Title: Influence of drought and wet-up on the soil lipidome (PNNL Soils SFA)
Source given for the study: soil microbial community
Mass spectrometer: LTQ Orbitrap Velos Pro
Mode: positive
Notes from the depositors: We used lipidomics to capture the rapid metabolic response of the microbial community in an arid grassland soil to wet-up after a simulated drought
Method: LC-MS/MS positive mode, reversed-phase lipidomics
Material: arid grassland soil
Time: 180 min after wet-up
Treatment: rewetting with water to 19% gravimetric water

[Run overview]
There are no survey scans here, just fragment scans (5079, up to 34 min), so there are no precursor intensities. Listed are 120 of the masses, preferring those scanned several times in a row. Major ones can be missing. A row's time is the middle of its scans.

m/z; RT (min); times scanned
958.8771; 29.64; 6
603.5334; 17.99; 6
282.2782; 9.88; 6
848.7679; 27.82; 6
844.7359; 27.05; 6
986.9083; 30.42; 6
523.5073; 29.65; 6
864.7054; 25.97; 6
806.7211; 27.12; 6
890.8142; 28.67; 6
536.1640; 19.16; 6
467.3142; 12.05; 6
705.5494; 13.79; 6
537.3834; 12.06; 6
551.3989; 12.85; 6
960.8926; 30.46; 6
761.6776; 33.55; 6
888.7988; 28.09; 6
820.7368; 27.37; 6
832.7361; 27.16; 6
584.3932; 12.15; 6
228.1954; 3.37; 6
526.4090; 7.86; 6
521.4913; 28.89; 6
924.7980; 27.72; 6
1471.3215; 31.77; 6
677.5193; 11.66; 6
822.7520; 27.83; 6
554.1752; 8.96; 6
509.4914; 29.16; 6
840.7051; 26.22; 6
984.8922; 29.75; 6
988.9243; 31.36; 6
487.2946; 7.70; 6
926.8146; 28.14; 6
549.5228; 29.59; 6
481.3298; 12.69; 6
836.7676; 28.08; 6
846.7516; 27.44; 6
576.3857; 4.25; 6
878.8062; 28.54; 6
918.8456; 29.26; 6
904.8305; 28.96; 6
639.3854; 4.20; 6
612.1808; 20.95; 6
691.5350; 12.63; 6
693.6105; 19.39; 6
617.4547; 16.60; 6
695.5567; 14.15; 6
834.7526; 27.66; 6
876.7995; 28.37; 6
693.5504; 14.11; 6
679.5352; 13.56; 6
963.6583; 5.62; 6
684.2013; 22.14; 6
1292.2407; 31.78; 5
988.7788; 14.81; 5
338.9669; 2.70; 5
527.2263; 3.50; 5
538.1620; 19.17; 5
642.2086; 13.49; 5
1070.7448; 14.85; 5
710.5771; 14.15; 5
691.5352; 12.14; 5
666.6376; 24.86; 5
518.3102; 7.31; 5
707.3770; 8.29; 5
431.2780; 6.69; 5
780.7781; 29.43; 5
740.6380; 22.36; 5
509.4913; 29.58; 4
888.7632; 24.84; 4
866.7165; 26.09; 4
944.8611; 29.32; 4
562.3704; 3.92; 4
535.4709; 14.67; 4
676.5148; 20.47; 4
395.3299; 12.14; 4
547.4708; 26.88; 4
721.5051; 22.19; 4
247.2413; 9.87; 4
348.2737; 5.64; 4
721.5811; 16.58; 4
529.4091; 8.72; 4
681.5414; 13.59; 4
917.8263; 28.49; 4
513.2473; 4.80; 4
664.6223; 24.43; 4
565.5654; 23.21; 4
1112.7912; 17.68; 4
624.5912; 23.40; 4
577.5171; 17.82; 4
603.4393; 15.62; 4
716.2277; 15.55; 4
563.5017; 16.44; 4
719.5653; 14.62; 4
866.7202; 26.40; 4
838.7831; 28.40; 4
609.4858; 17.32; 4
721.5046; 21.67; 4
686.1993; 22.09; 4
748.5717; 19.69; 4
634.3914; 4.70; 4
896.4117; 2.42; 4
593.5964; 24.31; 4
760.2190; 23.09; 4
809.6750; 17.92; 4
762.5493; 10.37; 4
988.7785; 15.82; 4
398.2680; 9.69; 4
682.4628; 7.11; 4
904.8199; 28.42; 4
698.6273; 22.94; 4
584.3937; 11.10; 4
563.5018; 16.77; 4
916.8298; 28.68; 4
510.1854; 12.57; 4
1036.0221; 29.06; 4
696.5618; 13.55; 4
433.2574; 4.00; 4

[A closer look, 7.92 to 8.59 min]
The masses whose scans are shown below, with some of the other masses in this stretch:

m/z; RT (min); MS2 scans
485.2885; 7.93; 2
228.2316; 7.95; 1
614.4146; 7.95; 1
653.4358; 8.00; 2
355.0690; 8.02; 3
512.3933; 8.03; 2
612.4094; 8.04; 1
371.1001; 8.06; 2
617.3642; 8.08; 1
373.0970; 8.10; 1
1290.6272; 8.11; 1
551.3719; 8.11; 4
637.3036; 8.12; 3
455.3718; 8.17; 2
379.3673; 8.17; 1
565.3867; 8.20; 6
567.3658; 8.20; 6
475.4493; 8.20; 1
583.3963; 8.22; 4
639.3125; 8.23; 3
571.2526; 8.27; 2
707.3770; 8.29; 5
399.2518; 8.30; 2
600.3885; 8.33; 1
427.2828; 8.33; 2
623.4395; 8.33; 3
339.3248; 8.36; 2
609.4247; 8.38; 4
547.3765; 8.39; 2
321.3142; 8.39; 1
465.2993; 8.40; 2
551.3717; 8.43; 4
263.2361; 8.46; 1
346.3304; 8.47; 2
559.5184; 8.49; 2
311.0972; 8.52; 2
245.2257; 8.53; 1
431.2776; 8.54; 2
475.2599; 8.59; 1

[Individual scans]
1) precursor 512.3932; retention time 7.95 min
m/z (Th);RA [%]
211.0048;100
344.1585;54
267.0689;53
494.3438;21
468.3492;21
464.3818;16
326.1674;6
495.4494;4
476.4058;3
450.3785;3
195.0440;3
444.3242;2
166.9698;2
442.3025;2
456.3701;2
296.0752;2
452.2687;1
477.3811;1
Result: Best ion formula, uncertain: C29H54NO6+. This scan alone may not settle the call.

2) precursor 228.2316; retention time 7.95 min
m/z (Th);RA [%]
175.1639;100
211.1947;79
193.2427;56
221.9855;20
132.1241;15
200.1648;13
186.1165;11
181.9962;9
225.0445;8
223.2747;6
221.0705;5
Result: Best ion formula, uncertain: C14H30NO+. This scan alone may not settle the call. Some main peaks are unassigned, so the spectrum may be mixed.

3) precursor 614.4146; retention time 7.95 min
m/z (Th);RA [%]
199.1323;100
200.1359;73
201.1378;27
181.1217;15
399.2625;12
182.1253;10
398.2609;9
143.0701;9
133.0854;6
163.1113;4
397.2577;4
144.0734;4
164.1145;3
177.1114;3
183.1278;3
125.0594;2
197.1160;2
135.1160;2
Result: Best ion formula, uncertain: C33H58NO9+. What was isolated is the M+2 isotope of that ion.

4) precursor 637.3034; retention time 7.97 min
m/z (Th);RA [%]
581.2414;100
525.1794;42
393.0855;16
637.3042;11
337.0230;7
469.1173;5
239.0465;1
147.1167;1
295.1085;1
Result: Precursor loses C4H8 to 581.2414. Candidate ion formulas, none certain: C29H49O15+ 0.55; C28H46N4NaO11+ 0.13. If right, neutral C29H48O15, [M+H]+. If C29H49O15+: fragments: 581.2414 C25H41O15+, 525.1794 C21H33O15+, 469.1173 C17H25O15+, 393.0855 C11H21O15+.

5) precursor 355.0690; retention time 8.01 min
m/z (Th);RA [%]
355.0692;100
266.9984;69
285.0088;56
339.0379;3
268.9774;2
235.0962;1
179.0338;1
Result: Reads as siloxane background ion.

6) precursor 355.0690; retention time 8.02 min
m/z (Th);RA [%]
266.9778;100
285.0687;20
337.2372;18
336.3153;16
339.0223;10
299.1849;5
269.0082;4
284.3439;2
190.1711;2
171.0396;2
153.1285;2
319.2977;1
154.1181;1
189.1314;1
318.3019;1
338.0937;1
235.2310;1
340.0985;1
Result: Reads as siloxane background ion. This scan alone may not settle the call.

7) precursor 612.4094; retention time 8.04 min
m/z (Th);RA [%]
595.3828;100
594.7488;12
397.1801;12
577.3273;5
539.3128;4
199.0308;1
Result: Ion C33H58NO9+, likely [M+NH4]+ of C33H54O9; structure open. Class: Macrolides and analogues. This scan alone may not settle the call.
Annotated peaks: 595.3828 C33H55O9+ loss of NH3
Possible structures for C33H54O9 [M+NH4]+ (probability): CCC1CC2CCC(O2)C(C)C(=O)OC(CC)CC2CCC(O2)C(C)C(=O)OC(CC)CC2CCC(O2)C(C)C(=O)O1 (in silico), p=0.13 | other, p=0.87

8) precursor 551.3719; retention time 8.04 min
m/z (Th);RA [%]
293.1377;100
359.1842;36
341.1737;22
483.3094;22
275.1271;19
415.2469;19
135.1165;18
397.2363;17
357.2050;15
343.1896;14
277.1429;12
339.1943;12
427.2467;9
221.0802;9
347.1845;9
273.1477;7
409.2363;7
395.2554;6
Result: Best ion formula, uncertain: C35H51O5+. Class: Prenol lipids.
Annotated peaks: 483.3094 C30H43O5+ loss of C5H8 | 427.2467 C26H35O5+ loss of C9H16 | 415.2469 C25H35O5+ loss of C10H16 | 409.2363 C26H33O4+ loss of C9H18O | 397.2363 C25H33O4+ loss of C10H18O | 359.1842 C21H27O5+ loss of C14H24 | 357.2050 C22H29O4+ loss of C13H22O | 347.1845 C20H27O5+ | 343.1896 C21H27O4+ | 341.1737 C21H25O4+ | 339.1943 C22H27O3+ | 293.1377 C16H21O5+ | 277.1429 C16H21O4+ | 275.1271 C16H19O4+ | 273.1477 C17H21O3+ | 221.0802 C12H13O4+ | 135.1165 C10H15+

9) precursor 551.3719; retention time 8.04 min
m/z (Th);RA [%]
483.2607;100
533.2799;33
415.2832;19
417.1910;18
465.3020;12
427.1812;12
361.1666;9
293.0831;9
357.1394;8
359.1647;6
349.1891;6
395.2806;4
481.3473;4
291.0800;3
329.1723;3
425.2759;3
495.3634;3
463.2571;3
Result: Best ion formula, uncertain: C35H51O5+. This scan alone may not settle the call. Some main peaks are unassigned, so the spectrum may be mixed.

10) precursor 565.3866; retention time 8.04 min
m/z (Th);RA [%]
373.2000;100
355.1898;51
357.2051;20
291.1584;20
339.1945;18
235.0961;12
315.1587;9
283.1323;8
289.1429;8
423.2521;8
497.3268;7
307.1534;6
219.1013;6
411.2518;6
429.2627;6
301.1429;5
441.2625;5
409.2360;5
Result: Best ion formula, uncertain: C36H53O5+. Class: Prenol lipids.
Annotated peaks: 497.3268 C31H45O5+ loss of C5H8 | 441.2625 C27H37O5+ loss of C9H16 | 429.2627 C26H37O5+ loss of C10H16 | 423.2521 C27H35O4+ loss of C9H18O | 411.2518 C26H35O4+ loss of C10H18O | 409.2360 C26H33O4+ loss of C10H20O | 373.2000 C22H29O5+ loss of C14H24 | 357.2051 C22H29O4+ | 355.1898 C22H27O4+ | 339.1945 C22H27O3+ | 315.1587 C19H23O4+ | 307.1534 C17H23O5+ | 301.1429 C18H21O4+ | 291.1584 C17H23O4+ | 289.1429 C17H21O4+ | 283.1323 C18H19O3+ | 235.0961 C13H15O4+ | 219.1013 C13H15O3+

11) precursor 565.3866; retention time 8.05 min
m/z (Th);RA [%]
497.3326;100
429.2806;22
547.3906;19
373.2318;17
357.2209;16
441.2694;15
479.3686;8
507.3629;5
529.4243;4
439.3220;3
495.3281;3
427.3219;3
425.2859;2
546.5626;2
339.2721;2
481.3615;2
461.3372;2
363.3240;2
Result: Best ion formula, uncertain: C36H53O5+. This scan alone may not settle the call. Some main peaks are unassigned, so the spectrum may be mixed.

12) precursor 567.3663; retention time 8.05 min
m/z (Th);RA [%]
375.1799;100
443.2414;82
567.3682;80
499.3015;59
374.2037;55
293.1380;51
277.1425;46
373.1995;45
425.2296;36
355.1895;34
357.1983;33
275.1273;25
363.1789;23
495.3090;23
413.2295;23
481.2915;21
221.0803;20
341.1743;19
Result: Ion C35H51O6+, likely [M+H]+ of C35H50O6; structure open.
Annotated peaks: 567.3682 C35H51O6+ precursor | 495.3090 C31H43O5+ loss of C4H8O | 443.2414 C26H35O6+ loss of C9H16 | 425.2296 C26H33O5+ loss of C9H18O | 375.1799 C21H27O6+ loss of C14H24 | 373.1995 C22H29O5+ loss of C13H22O | 363.1789 C20H27O6+ | 355.1895 C22H27O4+ | 341.1743 C21H25O4+ | 293.1380 C16H21O5+ | 277.1425 C16H21O4+ | 275.1273 C16H19O4+ | 221.0803 C12H13O4+

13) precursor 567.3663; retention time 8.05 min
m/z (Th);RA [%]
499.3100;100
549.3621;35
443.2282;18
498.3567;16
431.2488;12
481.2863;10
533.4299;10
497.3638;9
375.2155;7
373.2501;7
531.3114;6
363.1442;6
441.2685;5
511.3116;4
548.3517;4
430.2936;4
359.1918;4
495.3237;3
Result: Best ion formula, uncertain: C35H51O6+. This scan alone may not settle the call.

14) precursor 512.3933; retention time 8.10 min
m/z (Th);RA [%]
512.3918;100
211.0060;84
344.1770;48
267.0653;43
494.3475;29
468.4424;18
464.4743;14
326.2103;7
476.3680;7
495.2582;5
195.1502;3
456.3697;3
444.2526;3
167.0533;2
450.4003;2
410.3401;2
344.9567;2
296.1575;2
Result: Best ion formula, uncertain: C29H54NO6+. This scan alone may not settle the call. Some main peaks are unassigned, so the spectrum may be mixed.

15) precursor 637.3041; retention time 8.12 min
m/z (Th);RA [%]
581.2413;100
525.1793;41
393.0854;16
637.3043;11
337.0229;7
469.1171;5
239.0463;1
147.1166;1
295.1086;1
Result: Precursor loses C4H8 to 581.2413. Candidate ion formulas, none certain: C29H49O15+ 0.86. If right, neutral C29H48O15, [M+H]+. If C29H49O15+: assigned product ions: 581.2413 C25H41O15+, 525.1793 C21H33O15+, 469.1171 C17H25O15+, 393.0854 C11H21O15+.

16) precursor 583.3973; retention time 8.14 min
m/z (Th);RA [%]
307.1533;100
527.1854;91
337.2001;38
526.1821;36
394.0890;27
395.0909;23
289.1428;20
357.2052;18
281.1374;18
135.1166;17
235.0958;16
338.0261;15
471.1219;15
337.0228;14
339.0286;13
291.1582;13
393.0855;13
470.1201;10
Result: Ion C36H55O6+, likely [M+H]+ of C36H54O6; structure open.

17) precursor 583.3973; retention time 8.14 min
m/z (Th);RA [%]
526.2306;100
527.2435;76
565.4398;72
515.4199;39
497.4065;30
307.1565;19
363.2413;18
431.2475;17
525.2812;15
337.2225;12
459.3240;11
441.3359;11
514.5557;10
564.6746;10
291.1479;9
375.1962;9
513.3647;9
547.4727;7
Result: Best ion formula, uncertain: C36H55O6+. This scan alone may not settle the call. Some main peaks are unassigned, so the spectrum may be mixed.

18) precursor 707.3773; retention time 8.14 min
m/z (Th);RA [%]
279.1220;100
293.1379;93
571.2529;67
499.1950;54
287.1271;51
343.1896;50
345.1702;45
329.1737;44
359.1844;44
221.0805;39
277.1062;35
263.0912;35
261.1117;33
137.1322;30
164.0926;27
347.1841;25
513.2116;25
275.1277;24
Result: Candidate ion formulas, none certain: C41H55O10+ 0.79; C29H59N2O17+ 0.14. If right, neutral C41H54O10, [M+H]+. If C41H55O10+: fragments: 571.2529 C31H39O10+, 513.2116 C28H33O9+, 499.1950 C27H31O9+, 359.1844 C21H27O5+, 347.1841 C20H27O5+, 345.1702 C20H25O5+, 343.1896 C21H27O4+, 329.1737 C20H25O4+, 293.1379 C16H21O5+, 287.1271 C17H19O4+, 279.1220 C15H19O5+, 277.1062 C15H17O5+, 275.1277 C16H19O4+, 263.0912 C14H15O5+, 261.1117 C15H17O4+, 221.0805 C12H13O4+, 137.1322 C10H17+.

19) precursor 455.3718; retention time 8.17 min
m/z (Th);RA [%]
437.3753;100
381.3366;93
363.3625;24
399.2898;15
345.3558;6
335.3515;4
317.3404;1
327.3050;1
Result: Best ion formula, uncertain: C27H51O5+.
Annotated peaks: 381.3366 C24H45O3+ loss of C3H6O2 | 363.3625 C25H47O+ loss of C2H4O4

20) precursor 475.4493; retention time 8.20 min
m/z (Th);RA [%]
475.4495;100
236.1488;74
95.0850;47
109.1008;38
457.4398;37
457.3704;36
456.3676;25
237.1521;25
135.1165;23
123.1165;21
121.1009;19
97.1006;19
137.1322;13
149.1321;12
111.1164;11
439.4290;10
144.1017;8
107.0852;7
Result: Best ion formula, uncertain: C32H59O2+.
Annotated peaks: 475.4495 C32H59O2+ precursor | 457.4398 C32H57O+ loss of H2O | 439.4290 C32H55+ loss of 2 H2O | 149.1321 C11H17+ | 137.1322 C10H17+ | 135.1165 C10H15+ | 123.1165 C9H15+ | 121.1009 C9H13+ | 111.1164 C8H15+ | 109.1008 C8H13+ | 107.0852 C8H11+ | 97.1006 C7H13+ | 95.0850 C7H11+

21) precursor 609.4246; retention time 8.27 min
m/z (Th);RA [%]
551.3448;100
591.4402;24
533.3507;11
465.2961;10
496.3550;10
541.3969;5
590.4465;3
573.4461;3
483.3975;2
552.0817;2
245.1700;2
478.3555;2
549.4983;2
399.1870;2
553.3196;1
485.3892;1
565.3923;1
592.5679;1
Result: Candidate ion formulas, none certain: C37H57N2O5+ 0.19.

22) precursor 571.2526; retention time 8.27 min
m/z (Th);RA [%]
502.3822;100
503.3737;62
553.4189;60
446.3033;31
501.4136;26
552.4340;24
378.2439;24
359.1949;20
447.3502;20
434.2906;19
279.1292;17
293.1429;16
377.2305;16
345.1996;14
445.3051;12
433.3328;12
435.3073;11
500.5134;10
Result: Best ion formula, uncertain: C31H39O10+. This scan alone may not settle the call. Some main peaks are unassigned, so the spectrum may be mixed.

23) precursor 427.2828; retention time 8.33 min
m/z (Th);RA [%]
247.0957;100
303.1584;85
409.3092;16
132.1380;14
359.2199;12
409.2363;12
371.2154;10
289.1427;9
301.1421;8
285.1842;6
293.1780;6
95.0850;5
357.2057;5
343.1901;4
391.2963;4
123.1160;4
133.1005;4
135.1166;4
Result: Best ion formula, uncertain: C27H39O4+.
Annotated peaks: 359.2199 C22H31O4+ loss of C5H8 | 357.2057 C22H29O4+ loss of C5H10 | 343.1901 C21H27O4+ loss of C6H12 | 303.1584 C18H23O4+ loss of C9H16 | 301.1421 C18H21O4+ loss of C9H18 | 289.1427 C17H21O4+ loss of C10H18 | 285.1842 C19H25O2+ loss of C8H14O2 | 247.0957 C14H15O4+ loss of C13H24 | 123.1160 C9H15+ | 95.0850 C7H11+

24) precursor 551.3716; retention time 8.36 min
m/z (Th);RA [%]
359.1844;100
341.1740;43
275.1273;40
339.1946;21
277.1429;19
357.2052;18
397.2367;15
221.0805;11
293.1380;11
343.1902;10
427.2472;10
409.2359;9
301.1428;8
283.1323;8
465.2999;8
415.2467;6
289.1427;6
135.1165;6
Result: Ion C35H51O5+, likely [M+H]+ of C35H50O5; structure open.
Annotated peaks: 465.2999 C30H41O4+ loss of C5H10O | 427.2472 C26H35O5+ loss of C9H16 | 415.2467 C25H35O5+ loss of C10H16 | 409.2359 C26H33O4+ loss of C9H18O | 397.2367 C25H33O4+ loss of C10H18O | 359.1844 C21H27O5+ loss of C14H24 | 357.2052 C22H29O4+ loss of C13H22O | 343.1902 C21H27O4+ | 341.1740 C21H25O4+ | 339.1946 C22H27O3+ | 301.1428 C18H21O4+ | 293.1380 C16H21O5+ | 289.1427 C17H21O4+ | 283.1323 C18H19O3+ | 277.1429 C16H21O4+ | 275.1273 C16H19O4+ | 221.0805 C12H13O4+ | 135.1165 C10H15+

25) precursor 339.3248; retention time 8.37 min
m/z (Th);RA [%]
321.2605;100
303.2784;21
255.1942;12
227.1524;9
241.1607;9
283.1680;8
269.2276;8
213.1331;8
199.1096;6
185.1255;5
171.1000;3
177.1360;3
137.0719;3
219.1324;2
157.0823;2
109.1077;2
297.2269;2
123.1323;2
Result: Composition C22H43O2+; not identified further. This scan alone may not settle the call. Some main peaks are unassigned, so the spectrum may be mixed.

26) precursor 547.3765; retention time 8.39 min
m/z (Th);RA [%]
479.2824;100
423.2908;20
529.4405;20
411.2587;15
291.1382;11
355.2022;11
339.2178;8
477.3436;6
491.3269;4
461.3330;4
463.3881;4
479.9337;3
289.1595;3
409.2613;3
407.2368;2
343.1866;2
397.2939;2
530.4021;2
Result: Best ion formula, uncertain: C36H51O4+. Another ion of the same compound would help confirm this. Some main peaks are unassigned, so the spectrum may be mixed.

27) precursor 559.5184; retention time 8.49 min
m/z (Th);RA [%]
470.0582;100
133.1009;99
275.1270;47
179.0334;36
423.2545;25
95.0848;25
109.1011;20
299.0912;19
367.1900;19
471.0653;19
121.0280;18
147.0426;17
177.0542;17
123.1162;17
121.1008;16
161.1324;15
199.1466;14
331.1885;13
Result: Best ion formula, uncertain: C36H67N2O2+. Another ion of the same compound would help confirm this.

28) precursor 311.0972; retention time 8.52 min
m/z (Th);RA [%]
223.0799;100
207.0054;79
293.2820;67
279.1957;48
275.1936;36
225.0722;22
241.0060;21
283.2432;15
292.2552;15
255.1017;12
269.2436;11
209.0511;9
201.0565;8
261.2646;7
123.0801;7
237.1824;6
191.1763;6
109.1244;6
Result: Reads as siloxane background ion. This scan alone may not settle the call.

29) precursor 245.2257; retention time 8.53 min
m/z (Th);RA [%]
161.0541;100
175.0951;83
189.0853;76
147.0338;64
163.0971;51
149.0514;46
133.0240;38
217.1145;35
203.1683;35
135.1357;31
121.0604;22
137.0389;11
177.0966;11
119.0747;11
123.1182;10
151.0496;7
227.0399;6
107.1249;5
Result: Composition C18H29+; not identified further. This scan alone may not settle the call. Some main peaks are unassigned, so the spectrum may be mixed.

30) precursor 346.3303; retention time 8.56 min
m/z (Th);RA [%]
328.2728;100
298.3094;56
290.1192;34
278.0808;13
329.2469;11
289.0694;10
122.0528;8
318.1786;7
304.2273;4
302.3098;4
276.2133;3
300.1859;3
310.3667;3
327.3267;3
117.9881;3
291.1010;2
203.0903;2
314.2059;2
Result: Best ion formula, uncertain: C20H44NO3+. Some main peaks are unassigned, so the spectrum may be mixed.

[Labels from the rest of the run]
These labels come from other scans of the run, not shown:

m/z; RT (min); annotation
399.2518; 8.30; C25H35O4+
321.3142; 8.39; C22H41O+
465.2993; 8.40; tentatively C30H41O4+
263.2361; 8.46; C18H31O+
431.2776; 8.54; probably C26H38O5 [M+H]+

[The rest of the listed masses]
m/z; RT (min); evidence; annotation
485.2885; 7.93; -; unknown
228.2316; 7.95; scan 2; tentatively C14H30NO+ (the spectrum may be mixed)
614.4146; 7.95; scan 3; perhaps an isotope peak of C33H58NO9+
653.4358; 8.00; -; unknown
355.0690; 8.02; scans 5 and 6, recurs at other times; probably a siloxane background ion (perhaps background, or a peak's tail)
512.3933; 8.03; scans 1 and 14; tentatively C29H54NO6+
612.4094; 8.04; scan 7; probably C33H54O9 [M+NH4]+
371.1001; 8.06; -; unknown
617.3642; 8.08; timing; probably [M+Na]+ of the molecule that gives 612.4094 (C33H54O9)
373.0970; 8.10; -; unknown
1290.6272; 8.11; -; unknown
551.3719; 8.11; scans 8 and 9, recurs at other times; tentatively C35H51O5+ (perhaps background, or a peak's tail)
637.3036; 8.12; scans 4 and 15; unknown
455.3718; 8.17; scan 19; tentatively C27H51O5+
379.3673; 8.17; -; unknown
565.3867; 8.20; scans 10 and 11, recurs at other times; tentatively C36H53O5+ (perhaps background, or a peak's tail)
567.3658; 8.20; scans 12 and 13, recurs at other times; probably C35H50O6 [M+H]+ (perhaps background, or a peak's tail)
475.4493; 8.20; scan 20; tentatively C32H59O2+
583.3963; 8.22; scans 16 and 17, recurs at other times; probably C36H54O6 [M+H]+ (perhaps background, or a peak's tail)
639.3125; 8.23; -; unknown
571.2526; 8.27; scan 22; tentatively C31H39O10+ (the spectrum may be mixed)
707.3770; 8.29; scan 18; unknown
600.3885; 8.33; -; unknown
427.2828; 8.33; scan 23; tentatively C27H39O4+
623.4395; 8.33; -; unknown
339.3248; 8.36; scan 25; probably C22H43O2+ (the spectrum may be mixed)
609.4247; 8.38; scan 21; unknown
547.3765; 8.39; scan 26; tentatively C36H51O4+ (the spectrum may be mixed)
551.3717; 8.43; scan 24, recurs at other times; probably C35H50O5 [M+H]+ (perhaps background, or a peak's tail)
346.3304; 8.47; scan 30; tentatively C20H44NO3+ (the spectrum may be mixed)
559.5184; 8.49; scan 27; tentatively C36H67N2O2+
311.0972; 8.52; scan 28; probably a siloxane background ion
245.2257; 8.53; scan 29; probably C18H29+ (the spectrum may be mixed)
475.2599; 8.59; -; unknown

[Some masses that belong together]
- At 8.04 min, 2 masses probably come from one molecule, C33H54O9: 612.4094 [M+NH4]+ and 617.3642 [M+Na]+.